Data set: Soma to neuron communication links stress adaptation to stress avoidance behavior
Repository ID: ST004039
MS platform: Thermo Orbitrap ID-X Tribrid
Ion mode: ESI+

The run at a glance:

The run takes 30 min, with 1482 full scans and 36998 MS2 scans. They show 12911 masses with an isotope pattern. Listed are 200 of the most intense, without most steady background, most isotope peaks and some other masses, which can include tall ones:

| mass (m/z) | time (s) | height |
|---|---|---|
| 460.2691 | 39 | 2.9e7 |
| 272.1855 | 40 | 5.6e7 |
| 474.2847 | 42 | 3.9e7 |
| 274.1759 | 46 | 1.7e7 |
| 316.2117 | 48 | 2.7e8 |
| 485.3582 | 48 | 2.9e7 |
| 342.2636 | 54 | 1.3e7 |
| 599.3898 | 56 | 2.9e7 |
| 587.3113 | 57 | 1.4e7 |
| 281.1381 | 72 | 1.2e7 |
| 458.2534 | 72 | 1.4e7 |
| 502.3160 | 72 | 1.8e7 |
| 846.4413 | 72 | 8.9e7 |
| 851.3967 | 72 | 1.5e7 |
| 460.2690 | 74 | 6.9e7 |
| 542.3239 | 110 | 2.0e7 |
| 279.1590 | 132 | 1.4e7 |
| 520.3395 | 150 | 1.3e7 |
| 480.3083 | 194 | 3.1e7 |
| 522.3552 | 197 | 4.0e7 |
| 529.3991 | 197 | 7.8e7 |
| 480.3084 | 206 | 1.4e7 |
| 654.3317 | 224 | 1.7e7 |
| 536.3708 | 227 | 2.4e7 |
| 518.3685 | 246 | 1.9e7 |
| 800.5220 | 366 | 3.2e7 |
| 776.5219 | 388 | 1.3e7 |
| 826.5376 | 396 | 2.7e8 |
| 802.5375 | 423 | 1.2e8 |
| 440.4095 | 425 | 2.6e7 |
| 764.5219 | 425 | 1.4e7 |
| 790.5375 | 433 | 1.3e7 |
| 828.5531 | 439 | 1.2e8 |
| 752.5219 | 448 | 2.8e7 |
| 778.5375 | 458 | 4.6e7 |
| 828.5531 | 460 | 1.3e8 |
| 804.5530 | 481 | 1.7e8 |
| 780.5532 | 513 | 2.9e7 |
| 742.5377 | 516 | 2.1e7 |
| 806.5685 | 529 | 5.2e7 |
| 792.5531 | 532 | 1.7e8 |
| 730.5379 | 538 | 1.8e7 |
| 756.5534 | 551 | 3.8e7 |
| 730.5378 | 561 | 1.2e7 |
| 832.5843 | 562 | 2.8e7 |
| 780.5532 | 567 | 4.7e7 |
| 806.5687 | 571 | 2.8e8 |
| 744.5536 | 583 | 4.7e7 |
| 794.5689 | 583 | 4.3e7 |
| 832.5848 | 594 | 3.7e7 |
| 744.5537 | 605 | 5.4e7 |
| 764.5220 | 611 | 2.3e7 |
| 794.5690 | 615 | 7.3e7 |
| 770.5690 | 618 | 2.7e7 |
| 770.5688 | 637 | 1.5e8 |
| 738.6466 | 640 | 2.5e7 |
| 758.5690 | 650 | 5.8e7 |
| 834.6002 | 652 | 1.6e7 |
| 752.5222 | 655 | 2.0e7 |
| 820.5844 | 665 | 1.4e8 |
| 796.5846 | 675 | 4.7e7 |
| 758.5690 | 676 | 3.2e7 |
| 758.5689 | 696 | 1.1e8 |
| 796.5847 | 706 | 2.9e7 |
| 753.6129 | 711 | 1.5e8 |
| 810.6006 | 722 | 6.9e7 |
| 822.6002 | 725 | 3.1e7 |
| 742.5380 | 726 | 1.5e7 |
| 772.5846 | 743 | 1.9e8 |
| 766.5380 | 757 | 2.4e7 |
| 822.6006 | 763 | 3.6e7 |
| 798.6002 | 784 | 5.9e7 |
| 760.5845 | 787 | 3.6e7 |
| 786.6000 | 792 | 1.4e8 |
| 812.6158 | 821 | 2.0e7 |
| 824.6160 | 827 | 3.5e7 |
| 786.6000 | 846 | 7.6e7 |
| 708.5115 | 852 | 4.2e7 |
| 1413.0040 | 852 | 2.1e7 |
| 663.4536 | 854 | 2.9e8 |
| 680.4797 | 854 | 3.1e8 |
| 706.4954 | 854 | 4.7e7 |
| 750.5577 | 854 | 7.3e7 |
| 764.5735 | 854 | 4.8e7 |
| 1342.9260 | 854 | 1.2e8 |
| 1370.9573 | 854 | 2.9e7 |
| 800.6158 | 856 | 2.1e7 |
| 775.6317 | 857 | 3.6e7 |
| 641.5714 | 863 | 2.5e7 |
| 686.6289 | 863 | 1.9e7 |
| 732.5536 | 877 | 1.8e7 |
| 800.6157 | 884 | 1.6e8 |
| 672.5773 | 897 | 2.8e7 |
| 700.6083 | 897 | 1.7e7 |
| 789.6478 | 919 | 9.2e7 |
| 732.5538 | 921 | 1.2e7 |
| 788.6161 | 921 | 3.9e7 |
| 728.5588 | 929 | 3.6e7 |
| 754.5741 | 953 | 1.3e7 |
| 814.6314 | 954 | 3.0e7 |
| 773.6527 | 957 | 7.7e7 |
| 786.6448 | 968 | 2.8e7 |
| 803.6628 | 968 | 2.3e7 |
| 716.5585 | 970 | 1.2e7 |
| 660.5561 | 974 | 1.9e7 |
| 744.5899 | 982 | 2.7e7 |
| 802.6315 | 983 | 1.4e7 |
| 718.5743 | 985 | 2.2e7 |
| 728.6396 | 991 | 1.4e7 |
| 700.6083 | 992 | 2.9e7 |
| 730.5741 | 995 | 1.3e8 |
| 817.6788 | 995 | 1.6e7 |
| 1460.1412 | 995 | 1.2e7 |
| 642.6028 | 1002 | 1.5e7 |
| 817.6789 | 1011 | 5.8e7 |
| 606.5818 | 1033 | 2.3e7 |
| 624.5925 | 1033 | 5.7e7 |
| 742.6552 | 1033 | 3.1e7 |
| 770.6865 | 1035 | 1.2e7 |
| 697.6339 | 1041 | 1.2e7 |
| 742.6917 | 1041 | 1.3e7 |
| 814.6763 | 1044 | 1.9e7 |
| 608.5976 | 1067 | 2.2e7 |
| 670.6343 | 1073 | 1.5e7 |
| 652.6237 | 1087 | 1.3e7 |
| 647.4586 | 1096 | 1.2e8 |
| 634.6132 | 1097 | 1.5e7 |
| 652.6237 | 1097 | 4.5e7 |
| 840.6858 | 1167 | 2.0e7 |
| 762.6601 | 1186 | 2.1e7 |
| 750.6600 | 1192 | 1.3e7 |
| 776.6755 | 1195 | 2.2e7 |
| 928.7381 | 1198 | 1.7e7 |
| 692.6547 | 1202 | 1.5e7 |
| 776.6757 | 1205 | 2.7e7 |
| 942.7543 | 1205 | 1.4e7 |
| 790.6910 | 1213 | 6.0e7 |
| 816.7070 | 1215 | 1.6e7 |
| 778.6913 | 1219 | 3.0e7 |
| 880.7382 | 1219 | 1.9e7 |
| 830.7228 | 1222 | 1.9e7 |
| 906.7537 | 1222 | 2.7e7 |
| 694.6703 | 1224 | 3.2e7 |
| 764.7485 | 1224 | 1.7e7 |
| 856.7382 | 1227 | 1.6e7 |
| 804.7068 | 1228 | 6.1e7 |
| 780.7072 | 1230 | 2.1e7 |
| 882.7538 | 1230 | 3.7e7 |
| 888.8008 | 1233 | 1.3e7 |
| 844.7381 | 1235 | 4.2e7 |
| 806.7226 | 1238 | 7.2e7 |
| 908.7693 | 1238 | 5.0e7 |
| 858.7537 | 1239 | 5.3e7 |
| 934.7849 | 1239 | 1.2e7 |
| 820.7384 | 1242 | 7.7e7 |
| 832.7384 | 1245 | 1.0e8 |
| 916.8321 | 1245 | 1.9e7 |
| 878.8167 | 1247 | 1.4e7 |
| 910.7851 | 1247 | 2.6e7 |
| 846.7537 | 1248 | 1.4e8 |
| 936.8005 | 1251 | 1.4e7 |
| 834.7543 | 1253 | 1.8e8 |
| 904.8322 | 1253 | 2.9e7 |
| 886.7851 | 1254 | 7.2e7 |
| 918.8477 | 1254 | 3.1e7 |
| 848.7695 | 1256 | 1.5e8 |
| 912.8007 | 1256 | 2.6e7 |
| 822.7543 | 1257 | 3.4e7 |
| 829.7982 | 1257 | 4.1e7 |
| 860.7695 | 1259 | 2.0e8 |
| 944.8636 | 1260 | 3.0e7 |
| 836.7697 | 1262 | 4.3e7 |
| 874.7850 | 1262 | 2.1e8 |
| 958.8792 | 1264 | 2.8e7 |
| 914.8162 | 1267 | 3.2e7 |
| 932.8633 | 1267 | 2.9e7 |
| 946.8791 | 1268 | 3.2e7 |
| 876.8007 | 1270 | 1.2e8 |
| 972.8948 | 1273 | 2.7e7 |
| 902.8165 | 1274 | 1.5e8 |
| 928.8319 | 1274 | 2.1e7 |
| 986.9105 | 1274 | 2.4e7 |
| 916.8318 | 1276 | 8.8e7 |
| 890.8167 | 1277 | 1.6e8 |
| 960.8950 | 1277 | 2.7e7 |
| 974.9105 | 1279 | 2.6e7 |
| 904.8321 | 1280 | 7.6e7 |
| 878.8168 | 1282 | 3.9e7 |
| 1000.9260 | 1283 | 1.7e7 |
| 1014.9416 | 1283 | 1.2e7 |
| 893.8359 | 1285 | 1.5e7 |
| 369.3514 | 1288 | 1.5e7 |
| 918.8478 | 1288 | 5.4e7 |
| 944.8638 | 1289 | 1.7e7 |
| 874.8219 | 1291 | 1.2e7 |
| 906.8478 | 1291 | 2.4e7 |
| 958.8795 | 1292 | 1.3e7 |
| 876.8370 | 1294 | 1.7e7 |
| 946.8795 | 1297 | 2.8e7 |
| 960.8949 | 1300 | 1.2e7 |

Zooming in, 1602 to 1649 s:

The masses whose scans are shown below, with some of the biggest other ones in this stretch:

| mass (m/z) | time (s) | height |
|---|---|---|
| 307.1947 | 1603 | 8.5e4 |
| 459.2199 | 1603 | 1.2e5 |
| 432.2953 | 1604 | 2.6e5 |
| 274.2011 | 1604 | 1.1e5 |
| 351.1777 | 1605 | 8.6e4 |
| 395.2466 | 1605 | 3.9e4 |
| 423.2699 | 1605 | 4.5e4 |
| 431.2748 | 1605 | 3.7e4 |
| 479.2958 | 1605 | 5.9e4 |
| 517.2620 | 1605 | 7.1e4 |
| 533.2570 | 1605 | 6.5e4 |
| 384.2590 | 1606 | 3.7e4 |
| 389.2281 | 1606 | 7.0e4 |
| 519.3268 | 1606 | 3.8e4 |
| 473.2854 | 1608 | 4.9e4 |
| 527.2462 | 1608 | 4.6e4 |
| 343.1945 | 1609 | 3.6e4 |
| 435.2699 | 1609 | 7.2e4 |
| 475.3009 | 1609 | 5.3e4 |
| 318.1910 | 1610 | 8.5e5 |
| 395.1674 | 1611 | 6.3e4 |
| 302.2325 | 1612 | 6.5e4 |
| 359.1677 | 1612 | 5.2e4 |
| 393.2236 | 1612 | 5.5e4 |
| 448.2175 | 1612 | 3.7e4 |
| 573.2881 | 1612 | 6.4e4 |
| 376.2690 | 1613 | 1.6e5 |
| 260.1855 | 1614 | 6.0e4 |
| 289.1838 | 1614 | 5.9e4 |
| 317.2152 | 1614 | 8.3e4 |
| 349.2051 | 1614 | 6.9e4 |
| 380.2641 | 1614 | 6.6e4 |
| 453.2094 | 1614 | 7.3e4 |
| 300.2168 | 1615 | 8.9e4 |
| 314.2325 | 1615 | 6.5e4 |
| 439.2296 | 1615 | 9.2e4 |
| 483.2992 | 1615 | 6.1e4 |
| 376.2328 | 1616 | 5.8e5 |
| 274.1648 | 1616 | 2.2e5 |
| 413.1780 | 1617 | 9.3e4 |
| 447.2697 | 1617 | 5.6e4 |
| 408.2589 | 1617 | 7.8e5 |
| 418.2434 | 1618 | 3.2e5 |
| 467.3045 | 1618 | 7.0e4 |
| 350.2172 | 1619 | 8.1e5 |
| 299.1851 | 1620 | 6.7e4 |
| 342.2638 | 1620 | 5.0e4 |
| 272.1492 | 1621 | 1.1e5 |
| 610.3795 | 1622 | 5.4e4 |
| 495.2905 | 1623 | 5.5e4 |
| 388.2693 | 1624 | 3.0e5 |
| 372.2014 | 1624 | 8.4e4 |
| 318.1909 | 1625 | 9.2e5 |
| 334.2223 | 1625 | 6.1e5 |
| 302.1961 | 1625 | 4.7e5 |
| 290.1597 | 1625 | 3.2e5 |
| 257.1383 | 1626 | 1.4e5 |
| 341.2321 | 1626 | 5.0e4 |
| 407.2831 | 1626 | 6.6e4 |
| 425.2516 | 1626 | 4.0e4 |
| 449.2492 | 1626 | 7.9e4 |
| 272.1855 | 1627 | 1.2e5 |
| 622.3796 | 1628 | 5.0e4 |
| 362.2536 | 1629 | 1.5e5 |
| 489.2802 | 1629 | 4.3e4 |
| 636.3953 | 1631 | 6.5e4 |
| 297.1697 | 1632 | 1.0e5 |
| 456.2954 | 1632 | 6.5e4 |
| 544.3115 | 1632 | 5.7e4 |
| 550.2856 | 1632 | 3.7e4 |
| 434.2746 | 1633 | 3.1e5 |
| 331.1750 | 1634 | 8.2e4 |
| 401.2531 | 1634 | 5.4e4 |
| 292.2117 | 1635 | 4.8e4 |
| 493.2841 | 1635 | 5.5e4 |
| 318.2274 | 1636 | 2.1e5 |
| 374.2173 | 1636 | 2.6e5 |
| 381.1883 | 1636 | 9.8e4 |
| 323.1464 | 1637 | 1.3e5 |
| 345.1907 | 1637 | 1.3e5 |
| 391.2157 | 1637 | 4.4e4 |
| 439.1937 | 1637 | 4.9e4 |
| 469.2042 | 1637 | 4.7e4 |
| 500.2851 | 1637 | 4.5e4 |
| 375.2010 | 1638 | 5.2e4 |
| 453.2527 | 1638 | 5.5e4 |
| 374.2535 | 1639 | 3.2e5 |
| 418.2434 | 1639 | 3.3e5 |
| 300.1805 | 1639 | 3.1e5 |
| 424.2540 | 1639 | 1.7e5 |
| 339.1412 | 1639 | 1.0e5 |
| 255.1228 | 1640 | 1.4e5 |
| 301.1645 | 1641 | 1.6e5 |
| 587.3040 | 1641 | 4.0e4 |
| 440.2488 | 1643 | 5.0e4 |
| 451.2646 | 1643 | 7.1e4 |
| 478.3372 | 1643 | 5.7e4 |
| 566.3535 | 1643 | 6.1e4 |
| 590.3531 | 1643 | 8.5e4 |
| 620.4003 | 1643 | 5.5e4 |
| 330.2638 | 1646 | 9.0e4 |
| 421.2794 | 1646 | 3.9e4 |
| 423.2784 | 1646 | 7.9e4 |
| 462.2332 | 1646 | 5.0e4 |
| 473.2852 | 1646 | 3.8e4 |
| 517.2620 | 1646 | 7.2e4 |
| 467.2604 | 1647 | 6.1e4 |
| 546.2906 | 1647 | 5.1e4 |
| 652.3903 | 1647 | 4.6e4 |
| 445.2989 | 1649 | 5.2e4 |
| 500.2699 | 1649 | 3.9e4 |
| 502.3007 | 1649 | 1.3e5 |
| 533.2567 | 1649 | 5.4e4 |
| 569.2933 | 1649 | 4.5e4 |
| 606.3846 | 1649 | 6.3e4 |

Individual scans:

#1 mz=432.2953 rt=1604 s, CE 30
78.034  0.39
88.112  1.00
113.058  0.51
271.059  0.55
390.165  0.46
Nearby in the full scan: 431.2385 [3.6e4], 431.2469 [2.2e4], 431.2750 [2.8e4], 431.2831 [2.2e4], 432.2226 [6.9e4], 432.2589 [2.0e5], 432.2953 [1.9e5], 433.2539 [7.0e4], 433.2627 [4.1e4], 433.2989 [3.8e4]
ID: Ion formula probably C22H42NO7+. This scan alone may not settle the call. The spectrum may be mixed.

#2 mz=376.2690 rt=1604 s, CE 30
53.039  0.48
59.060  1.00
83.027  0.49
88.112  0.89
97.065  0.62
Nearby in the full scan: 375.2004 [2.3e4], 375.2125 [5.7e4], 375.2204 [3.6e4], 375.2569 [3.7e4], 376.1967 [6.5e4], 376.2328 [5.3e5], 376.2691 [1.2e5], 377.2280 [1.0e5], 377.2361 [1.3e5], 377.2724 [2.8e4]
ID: Composition C19H38NO6+; not identified further. This scan alone may not settle the call. (p = 0.91) The spectrum may be mixed.
Annotated peaks: 53.039 C4H5+; 88.112 C5H14N+; 97.065 C6H9O+

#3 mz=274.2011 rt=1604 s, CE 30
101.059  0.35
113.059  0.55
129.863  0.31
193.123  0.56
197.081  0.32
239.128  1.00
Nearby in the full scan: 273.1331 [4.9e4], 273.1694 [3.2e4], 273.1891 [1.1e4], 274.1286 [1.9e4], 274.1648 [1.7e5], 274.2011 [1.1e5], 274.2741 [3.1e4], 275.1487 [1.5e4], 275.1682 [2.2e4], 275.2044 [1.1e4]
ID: Ion formula probably C14H28NO4+. This scan alone may not settle the call. The spectrum may be mixed.

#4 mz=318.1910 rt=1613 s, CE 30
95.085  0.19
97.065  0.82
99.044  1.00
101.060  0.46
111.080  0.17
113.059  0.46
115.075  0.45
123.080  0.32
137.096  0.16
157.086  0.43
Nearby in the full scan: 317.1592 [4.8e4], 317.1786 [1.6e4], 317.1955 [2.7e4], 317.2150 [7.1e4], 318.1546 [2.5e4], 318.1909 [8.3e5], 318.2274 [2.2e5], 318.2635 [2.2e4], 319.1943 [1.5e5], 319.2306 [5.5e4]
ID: Likely formula C15H24O6 ([M+NH4]+, ion C15H28NO6+). (p = 0.93).
Annotated peaks: 95.085 C7H11+; 97.065 C6H9O+; 99.044 C5H7O2+; 101.060 C5H9O2+; 111.080 C7H11O+; 113.059 C6H9O2+; 115.075 C6H11O2+; 123.080 C8H11O+; 137.096 C9H13O+; 157.086 C8H13O3+

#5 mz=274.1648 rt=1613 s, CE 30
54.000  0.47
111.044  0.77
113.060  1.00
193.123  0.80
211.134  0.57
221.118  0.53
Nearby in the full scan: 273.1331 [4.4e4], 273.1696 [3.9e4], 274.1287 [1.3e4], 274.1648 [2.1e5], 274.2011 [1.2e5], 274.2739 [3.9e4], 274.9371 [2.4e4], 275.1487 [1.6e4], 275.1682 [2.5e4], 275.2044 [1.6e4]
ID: Likely formula C13H20O5 ([M+NH4]+, ion C13H24NO5+). (p = 0.94).
Annotated peaks: 111.044 C6H7O2+; 113.060 C6H9O2+; 193.123 C12H17O2+; 221.118 C13H17O3+

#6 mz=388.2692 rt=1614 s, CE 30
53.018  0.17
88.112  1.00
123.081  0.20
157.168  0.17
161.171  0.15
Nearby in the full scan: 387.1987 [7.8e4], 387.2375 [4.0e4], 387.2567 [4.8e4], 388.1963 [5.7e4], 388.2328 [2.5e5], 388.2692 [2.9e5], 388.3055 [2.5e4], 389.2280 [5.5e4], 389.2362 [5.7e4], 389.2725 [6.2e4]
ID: Composition C20H38NO6+; not identified further. (p = 0.91).
Annotated peaks: 88.112 C5H14N+; 123.081 C8H11O+

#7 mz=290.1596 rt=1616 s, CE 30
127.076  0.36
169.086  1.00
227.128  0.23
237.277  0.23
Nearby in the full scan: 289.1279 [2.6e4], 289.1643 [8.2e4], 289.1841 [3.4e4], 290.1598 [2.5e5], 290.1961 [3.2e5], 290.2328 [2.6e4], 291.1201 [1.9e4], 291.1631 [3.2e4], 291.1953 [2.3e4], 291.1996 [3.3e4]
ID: Composition C13H24NO6+; not identified further. (p = 0.97).
Possible structures for C13H23NO6 [M+H]+ (probability): diethyl 2-[(2S)-4-methyl-1-nitropentan-2-yl]propanedioate, CCOC(=O)C(C(=O)OCC)C(CC(C)C)C[N+](=O)[O-] 0.18; none of these 0.82
Annotated peaks: 127.076 C7H11O2+; 169.086 C9H13O3+; 227.128 C12H19O4+

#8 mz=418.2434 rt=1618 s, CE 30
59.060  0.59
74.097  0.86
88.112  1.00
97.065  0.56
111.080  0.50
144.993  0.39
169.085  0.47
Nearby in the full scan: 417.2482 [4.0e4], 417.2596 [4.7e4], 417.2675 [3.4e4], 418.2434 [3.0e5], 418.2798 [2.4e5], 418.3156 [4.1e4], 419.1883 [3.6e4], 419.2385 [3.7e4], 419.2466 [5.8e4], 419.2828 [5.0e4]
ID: Ion formula probably C20H36NO8+. Another ion of the same compound would help confirm this. (p = 0.68) The spectrum may be mixed.
Annotated peaks: 74.097 C4H12N+; 88.112 C5H14N+; 97.065 C6H9O+; 111.080 C7H11O+; 169.085 C9H13O3+

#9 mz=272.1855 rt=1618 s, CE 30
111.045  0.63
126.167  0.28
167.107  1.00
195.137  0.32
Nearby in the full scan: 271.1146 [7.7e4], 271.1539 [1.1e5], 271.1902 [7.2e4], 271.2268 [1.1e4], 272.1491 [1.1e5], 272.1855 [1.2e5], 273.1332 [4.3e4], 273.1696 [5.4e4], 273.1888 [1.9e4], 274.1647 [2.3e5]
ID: Composition C14H26NO4+; not identified further. (p = 0.93).
Annotated peaks: 111.045 C6H7O2+; 167.107 C10H15O2+; 195.137 C12H19O2+

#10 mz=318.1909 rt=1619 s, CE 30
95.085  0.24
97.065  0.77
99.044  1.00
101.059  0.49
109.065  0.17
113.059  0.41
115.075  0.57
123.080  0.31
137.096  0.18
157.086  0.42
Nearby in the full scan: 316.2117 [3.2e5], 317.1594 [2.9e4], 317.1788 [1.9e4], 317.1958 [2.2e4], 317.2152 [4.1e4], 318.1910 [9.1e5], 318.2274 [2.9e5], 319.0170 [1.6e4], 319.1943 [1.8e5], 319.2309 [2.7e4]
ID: Composition C15H28NO6+; not identified further. (p = 0.94).
Annotated peaks: 95.085 C7H11+; 97.065 C6H9O+; 99.044 C5H7O2+; 101.059 C5H9O2+; 109.065 C7H9O+; 113.059 C6H9O2+; 115.075 C6H11O2+; 123.080 C8H11O+; 137.096 C9H13O+; 157.086 C8H13O3+

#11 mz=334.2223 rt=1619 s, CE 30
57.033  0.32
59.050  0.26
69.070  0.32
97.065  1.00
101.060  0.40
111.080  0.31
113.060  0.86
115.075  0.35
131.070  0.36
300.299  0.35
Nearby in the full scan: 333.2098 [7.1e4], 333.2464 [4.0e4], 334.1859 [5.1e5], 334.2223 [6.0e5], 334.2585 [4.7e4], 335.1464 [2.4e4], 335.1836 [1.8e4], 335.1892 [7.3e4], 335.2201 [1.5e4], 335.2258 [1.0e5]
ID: Composition C16H32NO6+; not identified further. (p = 0.96).
Annotated peaks: 57.033 C3H5O+; 59.050 C3H7O+; 69.070 C5H9+; 97.065 C6H9O+; 101.060 C5H9O2+; 111.080 C7H11O+; 113.060 C6H9O2+; 115.075 C6H11O2+; 131.070 C6H11O3+

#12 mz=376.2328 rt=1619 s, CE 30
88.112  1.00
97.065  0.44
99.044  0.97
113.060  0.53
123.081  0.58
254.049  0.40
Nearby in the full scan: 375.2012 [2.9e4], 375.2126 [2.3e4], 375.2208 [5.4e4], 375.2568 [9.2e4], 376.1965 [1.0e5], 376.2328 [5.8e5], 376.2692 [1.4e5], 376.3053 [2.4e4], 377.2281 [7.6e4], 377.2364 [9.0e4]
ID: Ion formula probably C18H34NO7+. (p = 0.67).
Annotated peaks: 88.112 C5H14N+; 97.065 C6H9O+; 99.044 C5H7O2+; 113.060 C6H9O2+; 123.081 C8H11O+

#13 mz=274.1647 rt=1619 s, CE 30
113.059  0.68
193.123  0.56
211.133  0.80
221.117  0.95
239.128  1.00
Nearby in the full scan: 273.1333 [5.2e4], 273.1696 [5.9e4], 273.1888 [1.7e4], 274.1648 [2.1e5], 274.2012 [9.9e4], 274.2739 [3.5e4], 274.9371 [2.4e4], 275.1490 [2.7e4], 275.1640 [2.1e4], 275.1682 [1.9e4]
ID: Composition C13H24NO5+; not identified further. (p = 0.90).
Annotated peaks: 113.059 C6H9O2+; 193.123 C12H17O2+; 211.133 C12H19O3+; 221.117 C13H17O3+; 239.128 C13H19O4+

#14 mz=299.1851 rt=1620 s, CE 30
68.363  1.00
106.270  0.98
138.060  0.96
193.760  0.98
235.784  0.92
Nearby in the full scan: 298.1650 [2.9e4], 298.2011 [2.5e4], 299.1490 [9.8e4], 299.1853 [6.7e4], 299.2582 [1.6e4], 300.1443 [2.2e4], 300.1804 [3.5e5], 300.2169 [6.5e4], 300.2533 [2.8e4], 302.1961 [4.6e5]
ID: Ion formula probably C16H27O5+. Another ion of the same compound would help confirm this. Much of the strong signal is not assigned to this ion. The spectrum may be mixed.

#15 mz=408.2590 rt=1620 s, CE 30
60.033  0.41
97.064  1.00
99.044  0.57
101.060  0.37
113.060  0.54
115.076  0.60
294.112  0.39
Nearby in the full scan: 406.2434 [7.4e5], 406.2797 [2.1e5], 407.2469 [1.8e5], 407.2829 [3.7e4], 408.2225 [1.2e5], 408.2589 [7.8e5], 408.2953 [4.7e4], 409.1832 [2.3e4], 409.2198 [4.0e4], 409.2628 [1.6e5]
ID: Ion formula probably C19H38NO8+. Another ion of the same compound would help confirm this. (p = 0.77).
Annotated peaks: 97.064 C6H9O+; 99.044 C5H7O2+; 101.060 C5H9O2+; 113.060 C6H9O2+; 115.076 C6H11O2+

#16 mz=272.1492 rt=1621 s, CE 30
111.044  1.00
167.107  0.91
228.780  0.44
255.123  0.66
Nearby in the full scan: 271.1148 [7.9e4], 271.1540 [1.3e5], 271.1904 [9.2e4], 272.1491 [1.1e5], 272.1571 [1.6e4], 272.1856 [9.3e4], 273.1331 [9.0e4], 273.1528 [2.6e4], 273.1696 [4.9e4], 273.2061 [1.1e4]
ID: Composition C13H22NO5+; not identified further. (p = 0.91).
Annotated peaks: 111.044 C6H7O2+; 167.107 C10H15O2+

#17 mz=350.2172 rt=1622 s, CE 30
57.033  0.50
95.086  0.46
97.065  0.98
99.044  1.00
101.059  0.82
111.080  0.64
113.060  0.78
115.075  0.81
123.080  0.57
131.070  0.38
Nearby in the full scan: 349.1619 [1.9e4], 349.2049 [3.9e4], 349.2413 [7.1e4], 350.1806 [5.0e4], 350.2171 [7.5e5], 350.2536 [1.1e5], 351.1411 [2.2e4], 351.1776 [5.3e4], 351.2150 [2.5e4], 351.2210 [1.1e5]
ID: Composition C16H32NO7+; not identified further. (p = 1.00).
Annotated peaks: 57.033 C3H5O+; 95.086 C7H11+; 97.065 C6H9O+; 99.044 C5H7O2+; 101.059 C5H9O2+; 111.080 C7H11O+; 113.060 C6H9O2+; 115.075 C6H11O2+; 123.080 C8H11O+; 131.070 C6H11O3+

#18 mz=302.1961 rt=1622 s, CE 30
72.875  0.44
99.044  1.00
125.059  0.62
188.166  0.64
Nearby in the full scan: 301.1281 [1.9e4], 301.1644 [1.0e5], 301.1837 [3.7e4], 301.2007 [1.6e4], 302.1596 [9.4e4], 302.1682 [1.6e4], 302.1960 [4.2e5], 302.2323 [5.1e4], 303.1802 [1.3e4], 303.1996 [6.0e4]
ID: Composition C15H28NO5+; not identified further. (p = 0.95).
Annotated peaks: 99.044 C5H7O2+; 125.059 C7H9O2+

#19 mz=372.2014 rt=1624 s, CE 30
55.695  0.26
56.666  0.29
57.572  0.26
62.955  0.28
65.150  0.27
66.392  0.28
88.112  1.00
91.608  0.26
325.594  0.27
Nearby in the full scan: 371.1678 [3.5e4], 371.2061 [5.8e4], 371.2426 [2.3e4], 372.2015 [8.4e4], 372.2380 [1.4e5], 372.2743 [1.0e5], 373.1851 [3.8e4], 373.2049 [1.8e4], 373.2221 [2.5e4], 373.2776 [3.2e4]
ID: Ion formula probably C18H30NO7+. Another ion of the same compound would help confirm this. Much of the strong signal is not assigned to this ion. The spectrum may be mixed.

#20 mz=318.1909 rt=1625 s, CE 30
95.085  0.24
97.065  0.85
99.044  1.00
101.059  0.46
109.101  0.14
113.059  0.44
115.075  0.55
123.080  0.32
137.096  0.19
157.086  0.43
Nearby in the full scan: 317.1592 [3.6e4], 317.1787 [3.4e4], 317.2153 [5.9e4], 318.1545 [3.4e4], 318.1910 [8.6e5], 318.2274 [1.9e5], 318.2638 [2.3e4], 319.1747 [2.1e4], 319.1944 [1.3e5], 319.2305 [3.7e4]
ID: Composition C15H28NO6+; not identified further. (p = 0.94).
Annotated peaks: 95.085 C7H11+; 97.065 C6H9O+; 99.044 C5H7O2+; 101.059 C5H9O2+; 109.101 C8H13+; 113.059 C6H9O2+; 115.075 C6H11O2+; 123.080 C8H11O+; 137.096 C9H13O+; 157.086 C8H13O3+

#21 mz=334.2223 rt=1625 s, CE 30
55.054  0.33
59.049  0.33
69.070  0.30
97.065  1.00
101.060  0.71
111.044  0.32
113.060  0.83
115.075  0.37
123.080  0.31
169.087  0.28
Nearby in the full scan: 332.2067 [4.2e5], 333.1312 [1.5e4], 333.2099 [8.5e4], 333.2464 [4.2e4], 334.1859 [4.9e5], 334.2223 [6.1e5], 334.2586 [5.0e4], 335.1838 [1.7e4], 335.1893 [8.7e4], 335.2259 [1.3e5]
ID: Composition C16H32NO6+; not identified further. (p = 0.96).
Annotated peaks: 55.054 C4H7+; 59.049 C3H7O+; 69.070 C5H9+; 97.065 C6H9O+; 101.060 C5H9O2+; 111.044 C6H7O2+; 113.060 C6H9O2+; 115.075 C6H11O2+; 123.080 C8H11O+; 169.087 C12H11N+•

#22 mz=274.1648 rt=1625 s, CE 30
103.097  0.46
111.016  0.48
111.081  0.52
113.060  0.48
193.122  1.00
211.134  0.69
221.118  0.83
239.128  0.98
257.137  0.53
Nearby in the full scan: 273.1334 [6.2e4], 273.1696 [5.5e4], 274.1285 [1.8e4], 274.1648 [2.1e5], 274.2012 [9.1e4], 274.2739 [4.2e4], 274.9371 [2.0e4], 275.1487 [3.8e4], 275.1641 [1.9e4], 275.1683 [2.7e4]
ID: Composition C13H24NO5+; not identified further. (p = 1.00).
Annotated peaks: 111.081 C7H11O+; 113.060 C6H9O2+; 193.122 C12H17O2+; 221.118 C13H17O3+; 239.128 C13H19O4+

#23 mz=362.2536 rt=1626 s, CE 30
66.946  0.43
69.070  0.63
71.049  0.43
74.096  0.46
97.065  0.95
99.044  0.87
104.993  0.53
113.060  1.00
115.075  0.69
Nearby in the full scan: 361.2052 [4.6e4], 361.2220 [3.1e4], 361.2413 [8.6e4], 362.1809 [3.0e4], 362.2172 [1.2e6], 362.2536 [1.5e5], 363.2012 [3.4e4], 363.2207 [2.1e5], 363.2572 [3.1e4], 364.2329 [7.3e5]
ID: Composition C18H36NO6+; not identified further. (p = 0.92).
Annotated peaks: 69.070 C5H9+; 71.049 C4H7O+; 74.096 C4H12N+; 97.065 C6H9O+; 99.044 C5H7O2+; 113.060 C6H9O2+; 115.075 C6H11O2+

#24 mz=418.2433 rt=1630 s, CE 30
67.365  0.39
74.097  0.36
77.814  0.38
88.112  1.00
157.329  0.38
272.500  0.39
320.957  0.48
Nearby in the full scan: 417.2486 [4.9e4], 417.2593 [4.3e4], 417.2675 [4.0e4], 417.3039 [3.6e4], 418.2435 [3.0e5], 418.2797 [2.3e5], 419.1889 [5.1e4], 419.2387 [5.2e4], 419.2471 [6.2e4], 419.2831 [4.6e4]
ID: Ion formula probably C20H36NO8+. Another ion of the same compound would help confirm this. Much of the strong signal is not assigned to this ion. The spectrum may be mixed.

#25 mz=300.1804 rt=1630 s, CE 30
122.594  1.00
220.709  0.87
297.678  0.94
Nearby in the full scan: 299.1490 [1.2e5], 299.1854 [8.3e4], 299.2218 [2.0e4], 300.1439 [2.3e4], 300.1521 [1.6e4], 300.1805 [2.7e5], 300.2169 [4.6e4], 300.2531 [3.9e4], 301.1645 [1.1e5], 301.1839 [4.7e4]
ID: Ion formula probably C15H26NO5+. This scan alone may not settle the call. Much of the strong signal is not assigned to this ion.

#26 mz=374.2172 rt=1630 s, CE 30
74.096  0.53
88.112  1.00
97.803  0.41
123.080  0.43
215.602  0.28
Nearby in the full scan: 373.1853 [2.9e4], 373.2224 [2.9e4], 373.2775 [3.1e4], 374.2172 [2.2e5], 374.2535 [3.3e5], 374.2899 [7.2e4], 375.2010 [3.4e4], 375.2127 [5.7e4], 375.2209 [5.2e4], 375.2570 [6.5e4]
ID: Ion formula probably C18H32NO7+. This scan alone may not settle the call. (p = 0.85) The spectrum may be mixed.
Annotated peaks: 74.096 C4H12N+; 88.112 C5H14N+; 123.080 C8H11O+

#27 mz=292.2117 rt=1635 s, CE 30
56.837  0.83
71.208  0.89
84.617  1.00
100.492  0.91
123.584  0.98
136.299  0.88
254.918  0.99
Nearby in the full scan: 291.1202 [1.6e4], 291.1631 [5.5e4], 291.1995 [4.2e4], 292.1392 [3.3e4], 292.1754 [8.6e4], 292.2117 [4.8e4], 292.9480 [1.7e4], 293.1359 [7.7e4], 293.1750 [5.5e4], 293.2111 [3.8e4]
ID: Ion formula probably C14H30NO5+. Another ion of the same compound would help confirm this. Much of the strong signal is not assigned to this ion. The spectrum may be mixed.

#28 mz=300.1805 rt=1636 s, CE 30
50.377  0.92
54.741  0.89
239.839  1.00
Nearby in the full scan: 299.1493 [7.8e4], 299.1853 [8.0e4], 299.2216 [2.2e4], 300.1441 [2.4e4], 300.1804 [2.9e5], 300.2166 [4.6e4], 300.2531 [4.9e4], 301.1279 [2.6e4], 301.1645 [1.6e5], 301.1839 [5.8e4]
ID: Ion formula probably C15H26NO5+. This scan alone may not settle the call. Much of the strong signal is not assigned to this ion.

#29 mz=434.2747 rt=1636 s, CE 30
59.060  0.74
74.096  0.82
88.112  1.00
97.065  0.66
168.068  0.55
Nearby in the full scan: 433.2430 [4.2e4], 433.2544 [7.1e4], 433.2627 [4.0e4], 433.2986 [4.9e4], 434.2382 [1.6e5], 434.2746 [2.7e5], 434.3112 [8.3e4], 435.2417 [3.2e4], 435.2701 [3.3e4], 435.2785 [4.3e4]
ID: Ion formula probably C21H40NO8+. Another ion of the same compound would help confirm this. (p = 0.60) The spectrum may be mixed.
Annotated peaks: 74.096 C4H12N+; 88.112 C5H14N+; 97.065 C6H9O+

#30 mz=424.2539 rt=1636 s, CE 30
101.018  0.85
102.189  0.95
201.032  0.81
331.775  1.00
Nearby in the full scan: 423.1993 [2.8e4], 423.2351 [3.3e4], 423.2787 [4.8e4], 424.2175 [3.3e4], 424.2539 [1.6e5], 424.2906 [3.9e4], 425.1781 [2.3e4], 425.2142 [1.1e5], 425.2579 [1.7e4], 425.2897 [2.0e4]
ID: Ion formula probably C19H38NO9+. Another ion of the same compound would help confirm this. Much of the strong signal is not assigned to this ion.

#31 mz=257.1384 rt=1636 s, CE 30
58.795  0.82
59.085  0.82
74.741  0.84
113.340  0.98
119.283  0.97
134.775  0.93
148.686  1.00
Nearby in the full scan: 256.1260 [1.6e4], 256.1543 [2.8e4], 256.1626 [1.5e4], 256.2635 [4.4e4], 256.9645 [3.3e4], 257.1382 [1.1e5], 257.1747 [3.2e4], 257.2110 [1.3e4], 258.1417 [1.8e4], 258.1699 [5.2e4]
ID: Composition C13H21O5+; not identified further. Another ion of the same compound would help confirm this. Much of the strong signal is not assigned to this ion.

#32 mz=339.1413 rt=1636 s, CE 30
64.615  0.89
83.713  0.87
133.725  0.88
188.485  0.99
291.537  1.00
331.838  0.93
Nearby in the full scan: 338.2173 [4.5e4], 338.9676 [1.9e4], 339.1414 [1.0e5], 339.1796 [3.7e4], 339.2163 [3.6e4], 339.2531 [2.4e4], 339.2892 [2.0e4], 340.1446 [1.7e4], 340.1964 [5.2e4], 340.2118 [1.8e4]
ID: Composition C15H24NaO7+; not identified further. Another ion of the same compound would help confirm this. Much of the strong signal is not assigned to this ion. The spectrum may be mixed.

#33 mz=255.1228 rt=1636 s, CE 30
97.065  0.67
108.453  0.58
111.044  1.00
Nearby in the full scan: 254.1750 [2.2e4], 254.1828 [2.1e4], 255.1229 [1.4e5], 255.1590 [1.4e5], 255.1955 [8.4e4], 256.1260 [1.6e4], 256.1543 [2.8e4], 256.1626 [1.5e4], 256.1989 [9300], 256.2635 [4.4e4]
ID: Composition C13H19O5+; not identified further. Another ion of the same compound would help confirm this. (p = 0.95) The spectrum may be mixed.
Annotated peaks: 97.065 C6H9O+; 111.044 C6H7O2+

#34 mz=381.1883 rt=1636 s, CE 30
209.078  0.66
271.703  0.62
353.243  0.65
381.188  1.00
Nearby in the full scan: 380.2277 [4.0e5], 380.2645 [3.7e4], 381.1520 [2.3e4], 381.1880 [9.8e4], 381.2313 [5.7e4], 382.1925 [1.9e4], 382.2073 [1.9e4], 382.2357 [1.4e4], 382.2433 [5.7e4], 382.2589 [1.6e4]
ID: Ion formula probably C18H30NaO7+. Another ion of the same compound would help confirm this.

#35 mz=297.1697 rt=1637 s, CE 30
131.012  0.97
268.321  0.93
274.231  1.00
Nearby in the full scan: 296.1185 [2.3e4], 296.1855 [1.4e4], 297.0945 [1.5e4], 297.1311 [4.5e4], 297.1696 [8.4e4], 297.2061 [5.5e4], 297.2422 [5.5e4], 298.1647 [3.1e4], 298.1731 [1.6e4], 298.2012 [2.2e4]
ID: Ion formula probably C16H25O5+. Another ion of the same compound would help confirm this. The spectrum may be mixed.

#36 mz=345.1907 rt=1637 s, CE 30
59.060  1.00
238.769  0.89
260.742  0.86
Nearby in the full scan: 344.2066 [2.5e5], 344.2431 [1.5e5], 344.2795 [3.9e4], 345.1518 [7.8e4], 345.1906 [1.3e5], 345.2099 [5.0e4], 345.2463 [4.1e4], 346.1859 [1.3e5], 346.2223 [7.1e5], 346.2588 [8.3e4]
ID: Ion formula probably C17H29O7+. Another ion of the same compound would help confirm this. Much of the strong signal is not assigned to this ion. The spectrum may be mixed.

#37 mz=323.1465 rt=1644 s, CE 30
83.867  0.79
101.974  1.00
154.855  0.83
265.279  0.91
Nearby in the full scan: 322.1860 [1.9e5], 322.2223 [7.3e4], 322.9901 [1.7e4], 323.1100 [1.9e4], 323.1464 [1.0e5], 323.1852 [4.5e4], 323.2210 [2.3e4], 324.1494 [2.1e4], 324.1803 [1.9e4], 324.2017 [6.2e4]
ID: Composition C15H24NaO6+; not identified further. Another ion of the same compound would help confirm this. Much of the strong signal is not assigned to this ion. The spectrum may be mixed.

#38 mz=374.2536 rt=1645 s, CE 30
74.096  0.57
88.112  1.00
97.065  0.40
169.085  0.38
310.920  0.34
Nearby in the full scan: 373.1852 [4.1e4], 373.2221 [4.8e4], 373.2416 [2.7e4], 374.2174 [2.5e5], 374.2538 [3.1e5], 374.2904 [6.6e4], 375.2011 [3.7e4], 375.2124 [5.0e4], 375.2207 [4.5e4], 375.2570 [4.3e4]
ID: Ion formula probably C19H36NO6+. This scan alone may not settle the call. (p = 0.88) The spectrum may be mixed.
Annotated peaks: 74.096 C4H12N+; 88.112 C5H14N+; 97.065 C6H9O+; 169.085 C9H13O3+

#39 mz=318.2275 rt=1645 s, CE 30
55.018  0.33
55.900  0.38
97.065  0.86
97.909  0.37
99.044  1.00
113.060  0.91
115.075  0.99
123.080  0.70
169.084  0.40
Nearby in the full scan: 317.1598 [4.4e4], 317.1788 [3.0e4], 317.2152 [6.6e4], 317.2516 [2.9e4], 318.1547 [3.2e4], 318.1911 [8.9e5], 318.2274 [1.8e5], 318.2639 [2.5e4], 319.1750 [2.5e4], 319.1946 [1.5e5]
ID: Ion formula probably C16H32NO5+. (p = 0.70) The spectrum may be mixed.
Annotated peaks: 55.018 C3H3O+; 97.065 C6H9O+; 99.044 C5H7O2+; 113.060 C6H9O2+; 115.075 C6H11O2+; 123.080 C8H11O+

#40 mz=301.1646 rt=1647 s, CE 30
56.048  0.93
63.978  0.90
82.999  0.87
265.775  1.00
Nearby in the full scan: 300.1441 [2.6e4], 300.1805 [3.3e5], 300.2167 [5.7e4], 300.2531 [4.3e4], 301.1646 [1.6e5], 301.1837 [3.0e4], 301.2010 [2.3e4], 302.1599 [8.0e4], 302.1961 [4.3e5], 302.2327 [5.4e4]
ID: Ion formula probably C15H25O6+. This scan alone may not settle the call.

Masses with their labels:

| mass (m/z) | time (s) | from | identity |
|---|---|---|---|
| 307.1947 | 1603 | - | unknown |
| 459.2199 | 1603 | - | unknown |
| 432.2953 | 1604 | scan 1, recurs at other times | tentatively C22H42NO7+ (the spectrum may be mixed) (perhaps background, or a peak's tail) |
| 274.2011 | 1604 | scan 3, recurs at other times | tentatively C14H28NO4+ (the spectrum may be mixed) (perhaps background, or a peak's tail) |
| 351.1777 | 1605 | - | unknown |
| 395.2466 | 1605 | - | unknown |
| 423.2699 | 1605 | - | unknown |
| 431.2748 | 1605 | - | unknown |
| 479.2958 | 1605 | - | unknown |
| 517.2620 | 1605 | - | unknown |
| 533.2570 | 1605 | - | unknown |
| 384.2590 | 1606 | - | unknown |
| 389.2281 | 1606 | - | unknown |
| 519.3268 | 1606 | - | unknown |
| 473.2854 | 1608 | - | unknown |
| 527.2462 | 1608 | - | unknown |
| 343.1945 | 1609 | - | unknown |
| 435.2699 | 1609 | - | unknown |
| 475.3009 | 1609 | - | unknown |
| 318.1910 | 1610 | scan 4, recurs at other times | probably C15H24O6 [M+NH4]+ (perhaps background, or a peak's tail) |
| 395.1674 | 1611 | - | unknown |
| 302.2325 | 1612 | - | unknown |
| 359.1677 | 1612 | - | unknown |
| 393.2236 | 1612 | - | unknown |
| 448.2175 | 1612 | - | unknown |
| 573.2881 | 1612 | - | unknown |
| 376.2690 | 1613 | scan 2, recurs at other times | probably C19H38NO6+ (the spectrum may be mixed) (perhaps background, or a peak's tail) |
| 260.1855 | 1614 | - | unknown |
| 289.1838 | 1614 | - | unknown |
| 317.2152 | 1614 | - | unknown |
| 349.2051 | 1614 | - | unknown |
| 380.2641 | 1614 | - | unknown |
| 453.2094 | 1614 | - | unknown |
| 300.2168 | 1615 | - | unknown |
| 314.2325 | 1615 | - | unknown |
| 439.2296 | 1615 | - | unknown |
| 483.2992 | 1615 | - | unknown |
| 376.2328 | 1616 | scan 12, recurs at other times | tentatively C18H34NO7+ (perhaps background, or a peak's tail) |
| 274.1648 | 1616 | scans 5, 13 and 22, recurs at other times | probably C13H20O5 [M+NH4]+ (perhaps background, or a peak's tail) |
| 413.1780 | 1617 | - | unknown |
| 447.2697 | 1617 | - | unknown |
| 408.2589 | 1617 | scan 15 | tentatively C19H38NO8+ |
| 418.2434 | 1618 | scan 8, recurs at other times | tentatively C20H36NO8+ (the spectrum may be mixed) (perhaps background, or a peak's tail) |
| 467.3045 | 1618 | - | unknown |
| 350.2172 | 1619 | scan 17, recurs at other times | C16H32NO7+ (perhaps background, or a peak's tail) |
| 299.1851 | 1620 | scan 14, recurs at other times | tentatively C16H27O5+ (the spectrum may be mixed) (perhaps background, or a peak's tail) |
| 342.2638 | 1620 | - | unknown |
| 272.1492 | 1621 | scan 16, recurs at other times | C13H22NO5+ (perhaps background, or a peak's tail) |
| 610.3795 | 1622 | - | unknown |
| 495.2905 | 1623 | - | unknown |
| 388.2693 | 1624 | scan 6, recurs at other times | C20H38NO6+ (perhaps background, or a peak's tail) |
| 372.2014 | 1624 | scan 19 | tentatively C18H30NO7+ (the spectrum may be mixed) |
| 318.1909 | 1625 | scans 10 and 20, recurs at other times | C15H28NO6+ (perhaps background, or a peak's tail) |
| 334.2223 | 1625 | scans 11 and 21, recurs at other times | C16H32NO6+ (perhaps background, or a peak's tail) |
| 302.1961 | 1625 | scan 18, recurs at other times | C15H28NO5+ (perhaps background, or a peak's tail) |
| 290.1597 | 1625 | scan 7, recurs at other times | C13H24NO6+ (perhaps background, or a peak's tail) |
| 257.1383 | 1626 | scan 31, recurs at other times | probably C13H21O5+ (the spectrum may be mixed) (perhaps background, or a peak's tail) |
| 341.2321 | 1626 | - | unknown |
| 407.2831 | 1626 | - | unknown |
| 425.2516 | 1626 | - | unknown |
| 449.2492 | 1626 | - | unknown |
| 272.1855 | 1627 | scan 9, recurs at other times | C14H26NO4+ (perhaps background, or a peak's tail) |
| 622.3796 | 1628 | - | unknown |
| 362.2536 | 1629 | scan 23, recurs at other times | C18H36NO6+ (perhaps background, or a peak's tail) |
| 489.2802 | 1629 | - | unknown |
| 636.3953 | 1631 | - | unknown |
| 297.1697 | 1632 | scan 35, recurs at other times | tentatively C16H25O5+ (the spectrum may be mixed) (perhaps background, or a peak's tail) |
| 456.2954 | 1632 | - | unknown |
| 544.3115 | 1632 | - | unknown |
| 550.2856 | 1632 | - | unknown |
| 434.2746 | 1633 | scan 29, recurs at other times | tentatively C21H40NO8+ (the spectrum may be mixed) (perhaps background, or a peak's tail) |
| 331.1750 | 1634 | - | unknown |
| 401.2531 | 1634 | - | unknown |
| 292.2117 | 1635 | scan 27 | tentatively C14H30NO5+ (the spectrum may be mixed) |
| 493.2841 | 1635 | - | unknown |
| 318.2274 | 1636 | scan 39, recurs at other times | tentatively C16H32NO5+ (the spectrum may be mixed) (perhaps background, or a peak's tail) |
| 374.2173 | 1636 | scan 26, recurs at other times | tentatively C18H32NO7+ (the spectrum may be mixed) (perhaps background, or a peak's tail) |
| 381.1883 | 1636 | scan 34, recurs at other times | tentatively C18H30NaO7+ (perhaps background, or a peak's tail) |
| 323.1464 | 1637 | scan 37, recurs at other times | probably C15H24NaO6+ (the spectrum may be mixed) (perhaps background, or a peak's tail) |
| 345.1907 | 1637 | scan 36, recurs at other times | tentatively C17H29O7+ (the spectrum may be mixed) (perhaps background, or a peak's tail) |
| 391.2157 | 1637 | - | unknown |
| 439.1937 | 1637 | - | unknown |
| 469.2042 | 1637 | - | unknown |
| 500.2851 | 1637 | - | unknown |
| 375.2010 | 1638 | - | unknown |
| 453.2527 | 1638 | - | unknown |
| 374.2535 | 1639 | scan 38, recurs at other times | tentatively C19H36NO6+ (the spectrum may be mixed) (perhaps background, or a peak's tail) |
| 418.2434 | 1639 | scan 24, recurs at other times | tentatively C20H36NO8+ (the spectrum may be mixed) (perhaps background, or a peak's tail) |
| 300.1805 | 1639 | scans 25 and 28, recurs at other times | tentatively C15H26NO5+ (the spectrum may be mixed) (perhaps background, or a peak's tail) |
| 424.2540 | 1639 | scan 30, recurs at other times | tentatively C19H38NO9+ (the spectrum may be mixed) (perhaps background, or a peak's tail) |
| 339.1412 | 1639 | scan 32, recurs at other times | probably C15H24NaO7+ (the spectrum may be mixed) (perhaps background, or a peak's tail) |
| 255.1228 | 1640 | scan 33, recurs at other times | probably C13H19O5+ (the spectrum may be mixed) (perhaps background, or a peak's tail) |
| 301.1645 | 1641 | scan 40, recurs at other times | tentatively C15H25O6+ (perhaps background, or a peak's tail) |
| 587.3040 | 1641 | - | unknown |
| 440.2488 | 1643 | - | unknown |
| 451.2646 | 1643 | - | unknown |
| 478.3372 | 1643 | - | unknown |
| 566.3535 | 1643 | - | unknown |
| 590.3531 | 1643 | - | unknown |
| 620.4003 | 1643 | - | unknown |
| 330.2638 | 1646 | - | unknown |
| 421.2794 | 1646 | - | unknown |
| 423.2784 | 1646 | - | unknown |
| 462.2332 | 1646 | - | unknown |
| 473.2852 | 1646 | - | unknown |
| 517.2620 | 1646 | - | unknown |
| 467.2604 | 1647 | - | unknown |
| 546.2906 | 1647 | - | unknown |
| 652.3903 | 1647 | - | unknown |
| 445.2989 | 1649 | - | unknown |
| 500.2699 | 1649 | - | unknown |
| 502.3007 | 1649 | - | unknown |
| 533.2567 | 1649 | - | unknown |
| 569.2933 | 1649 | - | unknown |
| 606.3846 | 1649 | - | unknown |